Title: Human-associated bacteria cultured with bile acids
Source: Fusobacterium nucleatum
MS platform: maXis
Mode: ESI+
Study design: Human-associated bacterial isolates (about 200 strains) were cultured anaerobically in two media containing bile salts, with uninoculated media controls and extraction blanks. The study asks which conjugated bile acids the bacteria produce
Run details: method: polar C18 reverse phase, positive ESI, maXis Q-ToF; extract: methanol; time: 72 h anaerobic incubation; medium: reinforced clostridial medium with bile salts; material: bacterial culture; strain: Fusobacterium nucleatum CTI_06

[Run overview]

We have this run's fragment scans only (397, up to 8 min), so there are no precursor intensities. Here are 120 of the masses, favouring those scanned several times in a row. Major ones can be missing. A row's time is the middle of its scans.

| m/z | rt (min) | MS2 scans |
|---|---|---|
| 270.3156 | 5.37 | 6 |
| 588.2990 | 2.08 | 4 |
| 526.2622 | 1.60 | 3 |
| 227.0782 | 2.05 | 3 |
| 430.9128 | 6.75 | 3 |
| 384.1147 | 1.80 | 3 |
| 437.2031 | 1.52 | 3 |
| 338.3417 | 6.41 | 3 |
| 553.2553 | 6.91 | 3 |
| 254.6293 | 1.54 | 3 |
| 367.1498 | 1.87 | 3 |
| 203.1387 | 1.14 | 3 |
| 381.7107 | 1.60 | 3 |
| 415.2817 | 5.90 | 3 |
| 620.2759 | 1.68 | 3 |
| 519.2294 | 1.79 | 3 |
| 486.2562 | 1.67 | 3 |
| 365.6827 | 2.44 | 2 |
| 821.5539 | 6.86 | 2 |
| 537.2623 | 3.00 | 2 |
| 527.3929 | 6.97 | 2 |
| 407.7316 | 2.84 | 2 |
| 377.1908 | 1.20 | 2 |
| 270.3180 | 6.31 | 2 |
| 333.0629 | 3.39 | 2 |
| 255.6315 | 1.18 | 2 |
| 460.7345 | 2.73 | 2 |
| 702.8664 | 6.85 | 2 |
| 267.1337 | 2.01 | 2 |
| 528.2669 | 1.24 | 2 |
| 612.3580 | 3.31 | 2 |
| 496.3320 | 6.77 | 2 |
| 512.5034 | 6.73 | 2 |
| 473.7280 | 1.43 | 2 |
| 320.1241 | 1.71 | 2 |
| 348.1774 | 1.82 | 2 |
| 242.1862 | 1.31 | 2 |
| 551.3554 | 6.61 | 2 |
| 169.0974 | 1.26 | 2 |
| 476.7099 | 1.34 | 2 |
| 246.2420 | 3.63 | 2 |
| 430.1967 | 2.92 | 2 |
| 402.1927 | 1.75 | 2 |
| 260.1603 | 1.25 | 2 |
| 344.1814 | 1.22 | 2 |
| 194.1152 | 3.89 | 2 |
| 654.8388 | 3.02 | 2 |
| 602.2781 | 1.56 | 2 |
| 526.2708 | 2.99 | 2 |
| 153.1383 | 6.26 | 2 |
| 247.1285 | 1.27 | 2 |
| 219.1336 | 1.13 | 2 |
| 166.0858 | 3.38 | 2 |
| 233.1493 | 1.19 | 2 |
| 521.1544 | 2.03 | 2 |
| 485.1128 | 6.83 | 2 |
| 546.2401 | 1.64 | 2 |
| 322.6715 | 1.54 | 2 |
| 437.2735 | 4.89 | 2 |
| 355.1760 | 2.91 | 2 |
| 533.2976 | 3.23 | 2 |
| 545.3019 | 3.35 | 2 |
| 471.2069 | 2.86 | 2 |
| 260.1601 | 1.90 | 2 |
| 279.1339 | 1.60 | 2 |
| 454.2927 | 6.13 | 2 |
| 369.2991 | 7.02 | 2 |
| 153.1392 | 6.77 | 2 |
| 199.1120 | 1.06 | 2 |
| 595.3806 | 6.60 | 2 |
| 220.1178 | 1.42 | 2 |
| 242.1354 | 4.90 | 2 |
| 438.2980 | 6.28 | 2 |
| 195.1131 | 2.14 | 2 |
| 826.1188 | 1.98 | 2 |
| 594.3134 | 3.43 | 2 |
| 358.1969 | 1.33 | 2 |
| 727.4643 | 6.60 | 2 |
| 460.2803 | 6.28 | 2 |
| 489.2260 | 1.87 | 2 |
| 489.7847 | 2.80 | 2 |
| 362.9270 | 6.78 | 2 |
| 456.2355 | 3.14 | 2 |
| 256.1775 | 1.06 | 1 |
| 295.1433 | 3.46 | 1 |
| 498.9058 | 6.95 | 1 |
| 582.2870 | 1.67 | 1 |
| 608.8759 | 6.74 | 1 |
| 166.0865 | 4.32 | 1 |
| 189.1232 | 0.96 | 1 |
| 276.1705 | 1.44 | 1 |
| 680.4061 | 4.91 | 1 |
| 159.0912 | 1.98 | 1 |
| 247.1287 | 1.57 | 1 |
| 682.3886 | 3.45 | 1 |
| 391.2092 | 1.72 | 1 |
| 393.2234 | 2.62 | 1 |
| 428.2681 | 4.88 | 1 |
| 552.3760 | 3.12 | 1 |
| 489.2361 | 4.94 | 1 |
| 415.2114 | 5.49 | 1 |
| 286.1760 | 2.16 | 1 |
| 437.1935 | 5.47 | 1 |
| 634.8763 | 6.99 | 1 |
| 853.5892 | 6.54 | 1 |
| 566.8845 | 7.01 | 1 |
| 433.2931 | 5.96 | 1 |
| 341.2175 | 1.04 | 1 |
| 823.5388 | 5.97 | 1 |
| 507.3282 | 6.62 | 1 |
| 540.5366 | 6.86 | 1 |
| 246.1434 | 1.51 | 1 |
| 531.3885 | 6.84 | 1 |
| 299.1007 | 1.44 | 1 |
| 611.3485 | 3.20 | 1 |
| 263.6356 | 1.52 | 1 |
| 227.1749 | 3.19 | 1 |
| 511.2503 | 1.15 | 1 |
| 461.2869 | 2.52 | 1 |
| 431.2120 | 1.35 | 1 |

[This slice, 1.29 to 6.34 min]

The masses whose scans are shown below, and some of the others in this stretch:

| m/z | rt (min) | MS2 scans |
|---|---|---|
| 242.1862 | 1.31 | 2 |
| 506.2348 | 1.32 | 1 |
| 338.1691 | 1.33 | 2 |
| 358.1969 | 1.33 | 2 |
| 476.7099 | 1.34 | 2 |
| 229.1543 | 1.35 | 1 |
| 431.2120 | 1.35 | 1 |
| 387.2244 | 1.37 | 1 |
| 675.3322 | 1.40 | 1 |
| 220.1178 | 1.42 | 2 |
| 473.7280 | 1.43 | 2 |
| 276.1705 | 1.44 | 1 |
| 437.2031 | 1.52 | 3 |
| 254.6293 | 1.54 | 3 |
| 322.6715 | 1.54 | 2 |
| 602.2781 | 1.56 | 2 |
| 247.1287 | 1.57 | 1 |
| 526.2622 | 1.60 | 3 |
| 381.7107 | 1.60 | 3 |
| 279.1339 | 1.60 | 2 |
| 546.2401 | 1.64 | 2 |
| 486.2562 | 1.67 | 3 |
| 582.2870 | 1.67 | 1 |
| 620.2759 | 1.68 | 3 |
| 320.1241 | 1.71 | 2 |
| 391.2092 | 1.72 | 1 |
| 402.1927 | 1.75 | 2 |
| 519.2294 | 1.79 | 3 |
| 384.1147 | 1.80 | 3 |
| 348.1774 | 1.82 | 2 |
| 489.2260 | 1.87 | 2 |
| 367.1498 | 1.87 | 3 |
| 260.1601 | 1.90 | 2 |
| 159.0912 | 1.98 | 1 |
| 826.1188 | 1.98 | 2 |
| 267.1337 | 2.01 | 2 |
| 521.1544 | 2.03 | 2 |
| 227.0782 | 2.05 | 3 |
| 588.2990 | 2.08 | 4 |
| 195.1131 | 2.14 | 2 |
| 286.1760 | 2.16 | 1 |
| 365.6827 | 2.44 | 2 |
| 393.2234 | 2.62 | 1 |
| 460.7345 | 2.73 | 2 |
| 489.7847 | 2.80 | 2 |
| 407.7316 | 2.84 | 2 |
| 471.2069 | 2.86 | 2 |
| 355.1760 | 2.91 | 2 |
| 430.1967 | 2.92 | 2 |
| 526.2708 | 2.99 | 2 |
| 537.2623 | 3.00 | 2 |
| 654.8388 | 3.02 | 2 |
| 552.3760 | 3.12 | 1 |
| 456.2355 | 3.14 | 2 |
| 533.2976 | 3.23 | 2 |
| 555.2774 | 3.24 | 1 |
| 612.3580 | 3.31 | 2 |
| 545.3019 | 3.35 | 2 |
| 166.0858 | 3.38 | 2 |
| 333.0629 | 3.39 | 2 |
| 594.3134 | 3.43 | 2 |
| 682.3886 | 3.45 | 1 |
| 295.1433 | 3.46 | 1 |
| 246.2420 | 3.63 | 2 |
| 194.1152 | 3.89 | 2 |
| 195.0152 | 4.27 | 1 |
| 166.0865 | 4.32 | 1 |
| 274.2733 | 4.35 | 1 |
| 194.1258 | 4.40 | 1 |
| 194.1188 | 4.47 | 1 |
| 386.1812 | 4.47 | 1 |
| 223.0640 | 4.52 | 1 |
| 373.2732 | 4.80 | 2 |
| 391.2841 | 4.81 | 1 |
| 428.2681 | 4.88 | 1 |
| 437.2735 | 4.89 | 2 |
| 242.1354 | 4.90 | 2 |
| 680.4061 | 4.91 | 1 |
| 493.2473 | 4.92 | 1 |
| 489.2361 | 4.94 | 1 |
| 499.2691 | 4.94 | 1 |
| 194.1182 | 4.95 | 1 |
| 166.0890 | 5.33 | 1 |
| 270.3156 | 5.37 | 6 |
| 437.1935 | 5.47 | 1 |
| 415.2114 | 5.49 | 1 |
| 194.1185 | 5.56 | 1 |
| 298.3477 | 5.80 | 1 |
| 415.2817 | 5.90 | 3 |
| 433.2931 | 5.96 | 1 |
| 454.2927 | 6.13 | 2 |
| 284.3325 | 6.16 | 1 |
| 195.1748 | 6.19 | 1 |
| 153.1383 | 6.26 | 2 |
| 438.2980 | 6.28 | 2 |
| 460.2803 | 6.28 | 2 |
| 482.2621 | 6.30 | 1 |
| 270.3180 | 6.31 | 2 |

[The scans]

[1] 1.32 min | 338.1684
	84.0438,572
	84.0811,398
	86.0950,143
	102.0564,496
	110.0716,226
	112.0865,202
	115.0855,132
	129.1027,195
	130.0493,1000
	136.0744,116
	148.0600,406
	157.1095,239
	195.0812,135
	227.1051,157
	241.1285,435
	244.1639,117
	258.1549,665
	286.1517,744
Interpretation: Ion formula probably C14H25N3NaO5+. Another ion of the same compound would help confirm this.
Fragment ions:
84.0438: C4H6NO+
84.0811: C5H10N+
110.0716: C5H8N3+
112.0865: C5H10N3+
129.1027: C6H13N2O+
130.0493: C5H8NO3+
148.0600: C5H10NO4+

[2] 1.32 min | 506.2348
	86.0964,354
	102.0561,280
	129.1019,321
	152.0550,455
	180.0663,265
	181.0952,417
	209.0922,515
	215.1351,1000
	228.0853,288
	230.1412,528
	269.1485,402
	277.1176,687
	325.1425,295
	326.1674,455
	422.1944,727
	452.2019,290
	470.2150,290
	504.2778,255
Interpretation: Ion formula probably C21H36N3O11+. This scan alone may not settle the call.
Fragment ions:
86.0964: C5H12N+
129.1019: C6H13N2O+
152.0550: C4H10NO5+
180.0663: C9H10NO3+
209.0922: C10H13N2O3+
228.0853: C10H14NO5+
230.1412: C14H18N2O+•
269.1485: C13H21N2O4+
277.1176: C14H17N2O4+
325.1425: C20H21O4+
422.1944: C20H28N3O7+
452.2019: C21H30N3O8+ (loss of 3 H2O)
470.2150: C21H32N3O9+ (loss of 2 H2O)

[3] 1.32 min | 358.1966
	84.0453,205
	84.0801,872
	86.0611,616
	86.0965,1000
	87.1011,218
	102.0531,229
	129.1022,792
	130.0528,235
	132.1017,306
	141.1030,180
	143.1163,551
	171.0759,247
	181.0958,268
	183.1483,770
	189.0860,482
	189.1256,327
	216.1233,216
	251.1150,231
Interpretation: Ion formula probably C16H28N3O6+. This scan alone may not settle the call.
Fragment ions:
84.0453: C4H6NO+
84.0801: C5H10N+
86.0965: C5H12N+
129.1022: C6H13N2O+
130.0528: C8H6N2+•
132.1017: C6H14NO2+
141.1030: C7H13N2O+
171.0759: C7H11N2O3+
183.1483: C10H19N2O+
189.0860: C7H13N2O4+
189.1256: C11H15N3+•
216.1233: C10H18NO4+
251.1150: C13H17NO4+•

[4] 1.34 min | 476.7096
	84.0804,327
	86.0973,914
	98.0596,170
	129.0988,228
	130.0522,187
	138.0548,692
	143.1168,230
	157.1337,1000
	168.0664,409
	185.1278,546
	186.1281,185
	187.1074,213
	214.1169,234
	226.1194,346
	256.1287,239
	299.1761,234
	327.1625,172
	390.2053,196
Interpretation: By mass alone: 168.0664 C8H10NO3+, 157.1337 C8H17N2O+, 86.0973 C5H12N+, 84.0804 C5H10N+. No confident formula. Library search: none.

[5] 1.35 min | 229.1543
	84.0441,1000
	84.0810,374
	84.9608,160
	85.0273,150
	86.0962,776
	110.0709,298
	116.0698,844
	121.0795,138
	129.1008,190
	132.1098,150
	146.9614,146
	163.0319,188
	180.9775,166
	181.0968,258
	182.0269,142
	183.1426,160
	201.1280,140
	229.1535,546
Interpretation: Ion formula probably C11H21N2O3+.

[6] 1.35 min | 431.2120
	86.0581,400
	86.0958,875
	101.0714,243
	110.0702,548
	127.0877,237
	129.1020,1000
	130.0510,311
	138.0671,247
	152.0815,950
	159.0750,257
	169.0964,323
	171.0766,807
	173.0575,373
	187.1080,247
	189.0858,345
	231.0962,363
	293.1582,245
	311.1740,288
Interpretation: By mass alone: 152.0815 C7H10N3O+, 101.0714 C4H9N2O+, 86.0958 C5H12N+. No confident formula. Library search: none.

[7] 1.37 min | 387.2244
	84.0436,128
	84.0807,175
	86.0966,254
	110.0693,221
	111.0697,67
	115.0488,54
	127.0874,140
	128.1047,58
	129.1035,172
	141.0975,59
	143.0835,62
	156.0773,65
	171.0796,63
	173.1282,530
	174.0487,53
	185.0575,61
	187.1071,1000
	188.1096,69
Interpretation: Ion formula probably C17H31N4O6+.
Fragment ions:
84.0436: C4H6NO+
84.0807: C5H10N+
86.0966: C5H12N+
127.0874: C6H11N2O+
156.0773: C6H10N3O2+
171.0796: C12H11O+
173.1282: C8H17N2O2+
187.1071: C8H15N2O3+
Possible structures for C17H30N4O6 [M+H]+ (probability):
CC(C)C(NC(=O)C(N)C(C)O)C(=O)N1CCCC1C(=O)N(C)CC(=O)O (7%)
CCC(C)C(NC(=O)C(N)CO)C(=O)N1CCCC1C(=O)NC(C)C(=O)O (in silico) (4%)
not listed (89%)

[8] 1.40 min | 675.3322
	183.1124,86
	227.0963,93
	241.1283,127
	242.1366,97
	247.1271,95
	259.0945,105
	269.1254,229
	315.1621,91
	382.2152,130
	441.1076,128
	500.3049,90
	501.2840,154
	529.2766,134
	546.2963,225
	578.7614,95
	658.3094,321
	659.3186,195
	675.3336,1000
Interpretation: Ion C27H47N8O12+, likely [M+H]+ of C27H46N8O12; structure open. This scan alone may not settle the call.
Fragment ions:
183.1124: C9H15N2O2+
242.1366: C8H16N7O2+
259.0945: C11H11N6O2+
441.1076: C11H19N7O12+•
501.2840: C25H37N6O5+
675.3336: precursor
Possible structures for C27H46N8O12 [M+H]+ (probability):
CC(C)CC(NC(=O)C(CCC(=O)O)NC(=O)C(N)CCCN=C(N)N)C(=O)NC(CCC(=O)O)C(=O)NC(CCC(=O)O)C(=O)O (12%)
CCC(C)C(NC(=O)C(CCC(=O)O)NC(=O)C(N)CCCNC(=N)N)C(=O)NC(CCC(=O)O)C(=O)NC(CCC(=O)O)C(=O)O (in silico) (3%)
not listed (85%)

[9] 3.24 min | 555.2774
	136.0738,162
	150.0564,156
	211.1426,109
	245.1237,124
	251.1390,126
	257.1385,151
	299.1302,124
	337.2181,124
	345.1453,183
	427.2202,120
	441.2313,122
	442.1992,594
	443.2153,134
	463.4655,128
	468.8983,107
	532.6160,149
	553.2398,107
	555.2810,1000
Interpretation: Ion formula probably C27H40N4NaO7+. Another ion of the same compound would help confirm this.
Fragment ions:
136.0738: C6H11NNaO+
211.1426: C9H20N2NaO2+
245.1237: C9H17N4O4+
251.1390: C13H19N2O3+
299.1302: C19H15N4+
337.2181: C23H29O2+
441.2313: C18H34N4NaO7+
555.2810: precursor

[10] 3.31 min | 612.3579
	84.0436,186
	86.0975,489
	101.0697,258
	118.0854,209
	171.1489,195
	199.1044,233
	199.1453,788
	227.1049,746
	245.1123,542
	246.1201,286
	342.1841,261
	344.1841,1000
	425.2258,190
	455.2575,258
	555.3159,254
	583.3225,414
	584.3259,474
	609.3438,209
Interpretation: Precursor loses C2H4 to 584.3259. By mass alone: 118.0854 C5H12NO2+, 84.0436 C4H6NO+. No confident formula. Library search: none.

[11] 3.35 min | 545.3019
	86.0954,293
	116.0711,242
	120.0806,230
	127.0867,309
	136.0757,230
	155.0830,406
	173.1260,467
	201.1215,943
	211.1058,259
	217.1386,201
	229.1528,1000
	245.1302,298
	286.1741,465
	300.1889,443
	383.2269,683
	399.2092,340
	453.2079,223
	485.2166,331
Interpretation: By mass alone: 127.0867 C6H11N2O+, 120.0806 C8H10N+, 116.0711 C5H10NO2+. No confident formula. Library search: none.

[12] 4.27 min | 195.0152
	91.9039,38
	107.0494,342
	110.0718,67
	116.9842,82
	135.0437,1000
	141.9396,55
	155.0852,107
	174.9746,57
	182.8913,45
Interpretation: No confident formula. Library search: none.

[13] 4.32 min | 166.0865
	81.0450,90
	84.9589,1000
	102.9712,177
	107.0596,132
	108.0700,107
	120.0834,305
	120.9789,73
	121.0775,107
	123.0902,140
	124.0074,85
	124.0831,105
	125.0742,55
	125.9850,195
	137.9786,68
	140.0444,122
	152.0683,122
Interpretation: Composition C9H12NO2+; not identified further. This scan alone may not settle the call. Much of the strong signal is not assigned to this ion.

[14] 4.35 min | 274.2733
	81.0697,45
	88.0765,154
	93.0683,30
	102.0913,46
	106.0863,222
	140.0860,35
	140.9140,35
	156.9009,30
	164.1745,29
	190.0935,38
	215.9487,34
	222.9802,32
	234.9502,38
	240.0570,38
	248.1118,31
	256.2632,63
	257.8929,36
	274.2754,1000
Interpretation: Ion C16H36NO2+, likely [M+H]+ of C16H35NO2; structure open.

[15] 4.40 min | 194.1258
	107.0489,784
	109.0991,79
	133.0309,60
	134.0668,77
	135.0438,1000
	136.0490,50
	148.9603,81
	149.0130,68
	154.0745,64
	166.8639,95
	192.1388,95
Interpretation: Ion formula probably C12H17O2+. The selected precursor is its M+1 isotope peak.

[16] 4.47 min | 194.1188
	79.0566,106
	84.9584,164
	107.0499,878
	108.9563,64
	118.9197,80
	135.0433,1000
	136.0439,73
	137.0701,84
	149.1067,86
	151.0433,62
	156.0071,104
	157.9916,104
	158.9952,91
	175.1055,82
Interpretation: Composition C11H16NO2+; not identified further. This scan alone may not settle the call.
Fragment ions:
107.0499: C7H7O+ (loss of C4H9NO)
135.0433: C8H7O2+ (loss of C3H9N)
Possible structures (probability):
(4-carboxyphenyl)methyl-trimethylazanium, C[N+](C)(C)Cc1ccc(C(=O)O)cc1 as [M]+ (11%)
2-phenyl-2-(trimethylazaniumyl)acetate, C[N+](C)(C)C(C(=O)[O-])c1ccccc1 as [M+H]+ (3%)
C[N+](C)(C)CC(=O)c1ccc(O)cc1 as [M]+ (in silico) (3%)
not listed (83%)

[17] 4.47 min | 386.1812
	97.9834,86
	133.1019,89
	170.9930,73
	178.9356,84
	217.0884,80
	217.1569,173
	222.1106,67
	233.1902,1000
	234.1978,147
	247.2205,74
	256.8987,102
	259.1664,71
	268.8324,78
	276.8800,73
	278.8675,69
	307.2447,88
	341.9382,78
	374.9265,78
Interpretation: Ion formula probably C18H28NO8+.
Fragment ions:
133.1019: C10H13+
233.1902: C16H25O+
234.1978: C16H26O+•

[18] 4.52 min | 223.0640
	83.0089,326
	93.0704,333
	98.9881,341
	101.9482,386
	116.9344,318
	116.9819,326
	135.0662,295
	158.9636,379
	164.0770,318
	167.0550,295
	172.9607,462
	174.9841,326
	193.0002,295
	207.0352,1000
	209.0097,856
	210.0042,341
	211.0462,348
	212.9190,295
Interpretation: Ion formula probably C9H19S3+. This scan alone may not settle the call. Much of the strong signal is not assigned to this ion.

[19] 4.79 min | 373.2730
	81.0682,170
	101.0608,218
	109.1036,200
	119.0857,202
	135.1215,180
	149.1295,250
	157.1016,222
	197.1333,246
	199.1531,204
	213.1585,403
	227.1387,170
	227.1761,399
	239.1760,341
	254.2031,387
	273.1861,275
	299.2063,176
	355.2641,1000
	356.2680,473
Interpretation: Composition C24H37O3+; not identified further.

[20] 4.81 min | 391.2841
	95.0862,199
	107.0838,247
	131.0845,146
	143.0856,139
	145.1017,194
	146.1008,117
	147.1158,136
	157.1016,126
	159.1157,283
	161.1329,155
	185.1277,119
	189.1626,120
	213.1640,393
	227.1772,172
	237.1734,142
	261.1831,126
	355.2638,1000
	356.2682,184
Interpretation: Composition C24H39O4+; not identified further. Likely class: Steroids and steroid derivatives. This scan alone may not settle the call.
Fragment ions:
95.0862: C7H11+
143.0856: C11H11+
145.1017: C11H13+
147.1158: C11H15+
157.1016: C12H13+
161.1329: C12H17+
213.1640: C16H21+
355.2638: C24H35O2+ (loss of 2 H2O)

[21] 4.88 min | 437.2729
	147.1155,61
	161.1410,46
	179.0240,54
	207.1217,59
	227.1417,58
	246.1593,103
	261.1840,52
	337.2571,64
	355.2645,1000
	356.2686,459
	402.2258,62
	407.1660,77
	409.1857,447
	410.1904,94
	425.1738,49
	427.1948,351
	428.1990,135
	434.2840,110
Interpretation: Ion formula probably C25H41O4S+. This scan alone may not settle the call.

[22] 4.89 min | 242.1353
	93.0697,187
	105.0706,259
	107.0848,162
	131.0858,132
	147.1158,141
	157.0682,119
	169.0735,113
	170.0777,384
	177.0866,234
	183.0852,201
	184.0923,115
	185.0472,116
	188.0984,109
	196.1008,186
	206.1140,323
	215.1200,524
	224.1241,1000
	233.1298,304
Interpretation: Precursor loses H2O to 224.1241, 2 H2O to 206.1140. No confident formula. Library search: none.

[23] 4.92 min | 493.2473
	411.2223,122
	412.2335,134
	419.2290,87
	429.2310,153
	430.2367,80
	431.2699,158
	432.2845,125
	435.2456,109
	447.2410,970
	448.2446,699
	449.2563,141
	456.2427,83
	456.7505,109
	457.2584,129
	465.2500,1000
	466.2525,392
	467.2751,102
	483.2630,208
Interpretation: Ion formula probably C27H33N4O5+. This scan alone may not settle the call.
Fragment ions:
412.2335: C24H32N2O4+•
429.2310: C26H29N4O2+ (loss of CH2O2 + H2O)
447.2410: C26H31N4O3+ (loss of CH2O2)
448.2446: C26H32N4O3+•
449.2563: C26H33N4O3+ (loss of CO2)
465.2500: C26H33N4O4+ (loss of CO)

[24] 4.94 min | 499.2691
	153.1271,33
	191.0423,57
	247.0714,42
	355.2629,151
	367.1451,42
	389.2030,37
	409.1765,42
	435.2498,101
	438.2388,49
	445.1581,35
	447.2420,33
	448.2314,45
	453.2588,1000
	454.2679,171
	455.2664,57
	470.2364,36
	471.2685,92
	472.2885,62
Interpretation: Ion formula probably C27H40NaO7+. This scan alone may not settle the call.
Fragment ions:
355.2629: C24H35O2+
435.2498: C26H36NaO4+ (loss of CH2O2 + H2O)
453.2588: C26H38NaO5+ (loss of CH2O2)
454.2679: C26H39NaO5+•

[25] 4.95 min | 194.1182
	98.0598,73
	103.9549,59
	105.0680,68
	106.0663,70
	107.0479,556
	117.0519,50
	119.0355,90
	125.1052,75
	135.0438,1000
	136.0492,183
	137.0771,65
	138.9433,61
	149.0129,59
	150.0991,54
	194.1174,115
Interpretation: Composition C11H16NO2+; not identified further. This scan alone may not settle the call.
Fragment ions:
98.0598: C5H8NO+ (loss of C6H8O)
135.0438: C8H7O2+ (loss of C3H9N)
194.1174: precursor

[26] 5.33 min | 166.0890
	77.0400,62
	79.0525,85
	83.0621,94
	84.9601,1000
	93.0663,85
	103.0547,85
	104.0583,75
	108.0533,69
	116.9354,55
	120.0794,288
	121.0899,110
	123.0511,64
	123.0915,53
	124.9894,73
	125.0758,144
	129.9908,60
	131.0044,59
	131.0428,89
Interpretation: No confident formula. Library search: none.

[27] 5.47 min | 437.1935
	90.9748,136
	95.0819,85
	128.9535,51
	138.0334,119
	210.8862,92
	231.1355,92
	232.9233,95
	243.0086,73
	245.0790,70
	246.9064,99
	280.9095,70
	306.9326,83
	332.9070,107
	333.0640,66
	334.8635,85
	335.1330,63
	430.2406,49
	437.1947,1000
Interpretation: Ion formula probably C24H30NaO6+. This scan alone may not settle the call.

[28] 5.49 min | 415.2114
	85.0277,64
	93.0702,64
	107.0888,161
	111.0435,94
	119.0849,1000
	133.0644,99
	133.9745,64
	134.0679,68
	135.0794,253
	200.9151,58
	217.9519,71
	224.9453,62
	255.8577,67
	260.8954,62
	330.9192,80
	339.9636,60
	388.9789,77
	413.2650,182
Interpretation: Ion C24H31O6+, likely [M+H]+ of C24H30O6; structure open. This scan alone may not settle the call.
Fragment ions:
85.0277: C4H5O2+
93.0702: C7H9+
111.0435: C6H7O2+
119.0849: C9H11+
133.0644: C9H9O+
135.0794: C9H11O+
Possible structures for C24H32O7 [M+H-H2O]+ (probability):
COCC(Cc1ccc(OC)c(OC)c1)C(COC)Cc1cc(OC)c2c(c1)OCO2 (14%)
not listed (86%)

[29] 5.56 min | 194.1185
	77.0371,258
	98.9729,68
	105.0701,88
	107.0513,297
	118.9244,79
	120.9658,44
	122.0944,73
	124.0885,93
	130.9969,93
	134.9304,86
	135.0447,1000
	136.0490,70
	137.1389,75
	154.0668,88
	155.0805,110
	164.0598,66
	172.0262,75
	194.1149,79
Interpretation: Composition C11H16NO2+; not identified further. This scan alone may not settle the call.
Fragment ions:
105.0701: C8H9+ (loss of C3H7NO2)
135.0447: C8H7O2+ (loss of C3H9N)

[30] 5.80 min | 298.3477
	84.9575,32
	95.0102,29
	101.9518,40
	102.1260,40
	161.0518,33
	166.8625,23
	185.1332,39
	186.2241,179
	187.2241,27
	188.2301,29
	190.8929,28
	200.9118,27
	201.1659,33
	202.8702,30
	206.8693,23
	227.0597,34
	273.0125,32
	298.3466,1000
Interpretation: Composition C20H44N+; not identified further. This scan alone may not settle the call.

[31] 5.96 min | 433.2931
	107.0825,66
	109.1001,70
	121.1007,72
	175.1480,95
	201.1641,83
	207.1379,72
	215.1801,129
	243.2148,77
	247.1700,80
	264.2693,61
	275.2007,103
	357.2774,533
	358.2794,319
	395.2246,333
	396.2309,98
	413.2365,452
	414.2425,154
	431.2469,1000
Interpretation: Composition C24H42NaO5+; not identified further. Another ion of the same compound would help confirm this. Much of the strong signal is not assigned to this ion.

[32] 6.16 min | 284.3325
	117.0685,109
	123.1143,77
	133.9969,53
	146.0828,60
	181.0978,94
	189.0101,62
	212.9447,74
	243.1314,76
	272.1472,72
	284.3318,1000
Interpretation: Ion formula probably C19H42N+. This scan alone may not settle the call.

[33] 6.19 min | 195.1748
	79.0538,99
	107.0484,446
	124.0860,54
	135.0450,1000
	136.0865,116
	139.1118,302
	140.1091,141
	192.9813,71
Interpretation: Ion C13H23O+, likely [M+H]+ of C13H22O; structure open. Much of the strong signal is not assigned to this ion.

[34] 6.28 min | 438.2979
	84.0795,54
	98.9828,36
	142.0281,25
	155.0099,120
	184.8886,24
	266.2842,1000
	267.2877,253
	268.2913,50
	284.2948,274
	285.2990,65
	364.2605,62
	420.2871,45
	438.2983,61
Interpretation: [M+H]+ of C21H44NO6P. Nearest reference: LPE O-16:1; the fit is partial. (ether lysophosphatidylethanolamine).
Fragment ions:
155.0099: C3H8O5P+
266.2842: C18H36N+
284.2948: C18H38NO+
364.2605: C18H39NO4P+ (loss of C3H6O2)
420.2871: C21H43NO5P+ (loss of H2O)
438.2983: precursor

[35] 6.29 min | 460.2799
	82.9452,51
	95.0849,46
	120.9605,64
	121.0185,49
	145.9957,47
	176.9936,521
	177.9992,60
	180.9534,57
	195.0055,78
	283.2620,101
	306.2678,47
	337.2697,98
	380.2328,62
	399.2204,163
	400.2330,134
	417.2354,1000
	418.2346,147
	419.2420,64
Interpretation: Comes out with scan 34, and the two masses fit one molecule, C21H44NO6P, as [M+H]+ there and [M+Na]+ here. A weak lead: LPE O-16:1, C21H44NO6P, [M+Na]+.
Fragment ions:
95.0849: C7H11+
283.2620: C18H35O2+
337.2697: C19H38NaO3+
417.2354: C19H39NaO6P+ (loss of C2H5N)
418.2346: C18H38NNaO6P+ (loss of C3H6)

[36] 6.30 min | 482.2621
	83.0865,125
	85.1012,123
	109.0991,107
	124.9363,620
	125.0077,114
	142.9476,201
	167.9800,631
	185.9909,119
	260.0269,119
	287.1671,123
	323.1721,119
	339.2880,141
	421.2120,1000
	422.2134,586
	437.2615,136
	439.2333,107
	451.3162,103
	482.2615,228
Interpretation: Comes out with scan 34, and together they fit one molecule, C21H44NO6P, as [M+H]+ there and [M+2Na-H]+ here. Going by this scan only: By mass alone: 85.1012 C6H13+. No confident formula. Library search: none.

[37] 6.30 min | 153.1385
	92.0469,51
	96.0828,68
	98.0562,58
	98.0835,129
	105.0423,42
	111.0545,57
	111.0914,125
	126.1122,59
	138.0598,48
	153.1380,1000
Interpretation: Composition C9H17N2+; not identified further.

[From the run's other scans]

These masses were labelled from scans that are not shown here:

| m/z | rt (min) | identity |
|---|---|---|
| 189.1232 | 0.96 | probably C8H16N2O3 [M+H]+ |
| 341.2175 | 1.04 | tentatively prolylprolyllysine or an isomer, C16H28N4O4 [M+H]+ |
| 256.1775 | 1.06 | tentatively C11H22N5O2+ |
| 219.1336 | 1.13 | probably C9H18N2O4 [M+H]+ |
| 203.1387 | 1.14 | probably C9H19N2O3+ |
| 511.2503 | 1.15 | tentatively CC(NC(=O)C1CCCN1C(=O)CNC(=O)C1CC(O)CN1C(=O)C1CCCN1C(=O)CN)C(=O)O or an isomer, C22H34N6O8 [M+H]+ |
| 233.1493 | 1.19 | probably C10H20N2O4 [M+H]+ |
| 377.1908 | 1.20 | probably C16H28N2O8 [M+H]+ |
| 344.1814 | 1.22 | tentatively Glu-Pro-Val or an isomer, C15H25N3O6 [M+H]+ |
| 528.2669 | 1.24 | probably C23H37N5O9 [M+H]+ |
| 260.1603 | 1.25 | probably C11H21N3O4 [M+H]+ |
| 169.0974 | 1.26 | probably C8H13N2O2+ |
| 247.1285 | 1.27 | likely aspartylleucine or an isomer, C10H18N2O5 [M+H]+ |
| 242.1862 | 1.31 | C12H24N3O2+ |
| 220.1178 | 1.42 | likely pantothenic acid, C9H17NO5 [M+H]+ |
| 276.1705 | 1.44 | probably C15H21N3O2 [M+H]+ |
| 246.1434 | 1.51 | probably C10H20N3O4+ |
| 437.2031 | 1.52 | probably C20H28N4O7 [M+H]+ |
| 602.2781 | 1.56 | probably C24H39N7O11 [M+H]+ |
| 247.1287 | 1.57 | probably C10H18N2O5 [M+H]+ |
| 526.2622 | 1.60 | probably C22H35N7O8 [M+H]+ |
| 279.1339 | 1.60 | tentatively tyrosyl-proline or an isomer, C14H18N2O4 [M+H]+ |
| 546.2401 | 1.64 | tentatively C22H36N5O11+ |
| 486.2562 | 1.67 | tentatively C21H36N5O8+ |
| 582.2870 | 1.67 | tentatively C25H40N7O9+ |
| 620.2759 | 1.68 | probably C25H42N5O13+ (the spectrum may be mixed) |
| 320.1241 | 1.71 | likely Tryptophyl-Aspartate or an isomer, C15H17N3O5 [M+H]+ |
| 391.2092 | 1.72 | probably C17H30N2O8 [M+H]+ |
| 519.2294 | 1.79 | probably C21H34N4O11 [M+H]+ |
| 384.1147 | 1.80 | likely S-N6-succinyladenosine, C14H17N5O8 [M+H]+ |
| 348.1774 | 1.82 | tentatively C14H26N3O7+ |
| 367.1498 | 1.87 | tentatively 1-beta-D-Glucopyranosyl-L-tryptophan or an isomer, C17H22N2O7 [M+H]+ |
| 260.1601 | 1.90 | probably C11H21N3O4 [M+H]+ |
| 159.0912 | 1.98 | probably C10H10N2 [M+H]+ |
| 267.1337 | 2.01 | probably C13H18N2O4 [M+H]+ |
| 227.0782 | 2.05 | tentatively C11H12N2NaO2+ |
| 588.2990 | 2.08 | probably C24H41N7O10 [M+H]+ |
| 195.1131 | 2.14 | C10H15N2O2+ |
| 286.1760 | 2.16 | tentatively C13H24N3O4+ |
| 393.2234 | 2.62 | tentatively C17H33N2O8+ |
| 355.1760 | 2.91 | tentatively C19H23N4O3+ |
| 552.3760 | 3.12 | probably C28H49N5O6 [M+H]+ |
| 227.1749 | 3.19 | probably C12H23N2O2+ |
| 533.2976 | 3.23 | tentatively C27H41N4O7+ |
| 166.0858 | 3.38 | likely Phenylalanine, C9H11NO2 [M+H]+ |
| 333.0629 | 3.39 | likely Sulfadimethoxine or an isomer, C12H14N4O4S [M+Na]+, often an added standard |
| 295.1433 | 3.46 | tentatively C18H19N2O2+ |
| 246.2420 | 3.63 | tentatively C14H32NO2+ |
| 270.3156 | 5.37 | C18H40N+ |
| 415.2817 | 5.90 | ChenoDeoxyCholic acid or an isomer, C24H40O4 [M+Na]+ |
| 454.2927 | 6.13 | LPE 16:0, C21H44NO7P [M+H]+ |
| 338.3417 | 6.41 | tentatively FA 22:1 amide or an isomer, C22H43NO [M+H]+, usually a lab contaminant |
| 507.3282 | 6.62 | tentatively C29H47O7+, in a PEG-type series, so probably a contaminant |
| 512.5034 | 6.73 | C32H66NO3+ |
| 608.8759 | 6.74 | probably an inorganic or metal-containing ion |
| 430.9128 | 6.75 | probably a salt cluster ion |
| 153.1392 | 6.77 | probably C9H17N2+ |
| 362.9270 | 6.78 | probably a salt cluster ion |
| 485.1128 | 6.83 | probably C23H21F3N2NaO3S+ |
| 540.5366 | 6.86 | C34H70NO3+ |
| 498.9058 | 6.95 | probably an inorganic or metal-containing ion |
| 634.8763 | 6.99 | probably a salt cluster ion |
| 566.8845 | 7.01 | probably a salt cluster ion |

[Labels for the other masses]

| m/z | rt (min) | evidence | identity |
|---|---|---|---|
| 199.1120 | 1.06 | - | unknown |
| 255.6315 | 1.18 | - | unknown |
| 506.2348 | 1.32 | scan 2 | tentatively C21H36N3O11+ |
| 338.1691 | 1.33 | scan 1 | tentatively C14H25N3NaO5+ |
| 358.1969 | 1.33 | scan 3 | tentatively C16H28N3O6+ |
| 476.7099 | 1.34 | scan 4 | unknown |
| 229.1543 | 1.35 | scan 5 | tentatively C11H21N2O3+ |
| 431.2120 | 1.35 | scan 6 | unknown |
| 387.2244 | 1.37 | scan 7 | tentatively C17H31N4O6+ |
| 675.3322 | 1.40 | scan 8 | probably C27H46N8O12 [M+H]+ |
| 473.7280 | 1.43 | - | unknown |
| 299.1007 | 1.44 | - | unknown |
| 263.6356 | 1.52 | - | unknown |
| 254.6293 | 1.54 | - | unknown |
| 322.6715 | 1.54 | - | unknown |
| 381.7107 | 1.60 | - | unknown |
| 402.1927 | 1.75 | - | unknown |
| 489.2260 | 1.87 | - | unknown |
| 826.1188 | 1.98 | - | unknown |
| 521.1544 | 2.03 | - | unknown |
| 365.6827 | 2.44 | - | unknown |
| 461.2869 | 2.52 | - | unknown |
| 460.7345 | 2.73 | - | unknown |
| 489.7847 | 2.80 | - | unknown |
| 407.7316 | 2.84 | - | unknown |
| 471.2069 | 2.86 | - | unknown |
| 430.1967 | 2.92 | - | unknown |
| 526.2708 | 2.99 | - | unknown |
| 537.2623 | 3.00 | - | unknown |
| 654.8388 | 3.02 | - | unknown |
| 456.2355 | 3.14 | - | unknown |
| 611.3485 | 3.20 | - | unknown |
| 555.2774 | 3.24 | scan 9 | tentatively C27H40N4NaO7+ |
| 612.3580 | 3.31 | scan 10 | unknown |
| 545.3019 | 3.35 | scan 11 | unknown |
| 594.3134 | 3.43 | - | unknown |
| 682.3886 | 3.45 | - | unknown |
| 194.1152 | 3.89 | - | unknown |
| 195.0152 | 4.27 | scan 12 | unknown |
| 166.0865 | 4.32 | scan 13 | probably C9H12NO2+ (the spectrum may be mixed) |
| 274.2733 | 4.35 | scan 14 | probably C16H35NO2 [M+H]+ |
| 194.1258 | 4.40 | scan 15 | perhaps an isotope peak of C12H17O2+ |
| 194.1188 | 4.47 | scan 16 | probably C11H16NO2+ |
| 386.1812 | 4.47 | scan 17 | tentatively C18H28NO8+ |
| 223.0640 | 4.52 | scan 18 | tentatively C9H19S3+ (the spectrum may be mixed) |
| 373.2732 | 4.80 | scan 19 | probably C24H37O3+ |
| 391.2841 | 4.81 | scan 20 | probably C24H39O4+ |
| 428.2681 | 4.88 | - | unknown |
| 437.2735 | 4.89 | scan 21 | tentatively C25H41O4S+ |
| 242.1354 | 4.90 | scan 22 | unknown |
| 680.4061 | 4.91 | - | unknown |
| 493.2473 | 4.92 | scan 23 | tentatively C27H33N4O5+ |
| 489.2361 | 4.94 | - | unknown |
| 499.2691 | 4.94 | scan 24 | tentatively C27H40NaO7+ |
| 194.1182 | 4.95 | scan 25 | probably C11H16NO2+ |
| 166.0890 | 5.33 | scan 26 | unknown |
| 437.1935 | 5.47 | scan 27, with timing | probably [M+Na]+ of the molecule that gives 415.2114 (C24H30O6) |
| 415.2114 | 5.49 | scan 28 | probably C24H30O6 [M+H]+ |
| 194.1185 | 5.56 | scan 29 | probably C11H16NO2+ |
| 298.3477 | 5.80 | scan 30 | probably C20H44N+ |
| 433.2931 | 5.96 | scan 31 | probably C24H42NaO5+ (the spectrum may be mixed) |
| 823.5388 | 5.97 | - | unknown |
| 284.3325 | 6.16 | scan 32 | tentatively C19H42N+ |
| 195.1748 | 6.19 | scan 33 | probably C13H22O [M+H]+ (the spectrum may be mixed) |
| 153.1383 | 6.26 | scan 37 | probably C9H17N2+ |
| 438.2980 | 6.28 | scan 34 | tentatively LPE O-16:1 or an isomer, C21H44NO6P [M+H]+ |
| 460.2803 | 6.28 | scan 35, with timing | probably [M+Na]+ of the molecule that gives 438.2980 (tentatively LPE O-16:1 or an isomer) |
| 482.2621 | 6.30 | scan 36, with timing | probably [M+2Na-H]+ of the molecule that gives 438.2980 (tentatively LPE O-16:1 or an isomer) |
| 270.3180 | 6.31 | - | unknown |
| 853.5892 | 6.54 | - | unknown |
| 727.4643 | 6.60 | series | likely a PEG-type polymer or detergent, one of a series with steps of C2H4O |
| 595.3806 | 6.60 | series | likely a PEG-type polymer or detergent, one of a series with steps of C2H4O |
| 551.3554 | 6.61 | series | likely a PEG-type polymer or detergent, one of a series with steps of C2H4O |
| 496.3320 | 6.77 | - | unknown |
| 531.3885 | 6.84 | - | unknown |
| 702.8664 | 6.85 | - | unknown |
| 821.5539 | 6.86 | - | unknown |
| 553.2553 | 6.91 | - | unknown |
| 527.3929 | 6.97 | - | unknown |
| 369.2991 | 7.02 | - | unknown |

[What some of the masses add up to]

- At 5.49 min, 2 masses probably come from one molecule, C24H30O6: 415.2114 [M+H]+ and 437.1935 [M+Na]+.
- At 6.28 min, 3 masses probably come from one molecule, tentatively LPE O-16:1 or an isomer (C21H44NO6P): 438.2980 [M+H]+, 460.2803 [M+Na]+ and 482.2621 [M+2Na-H]+.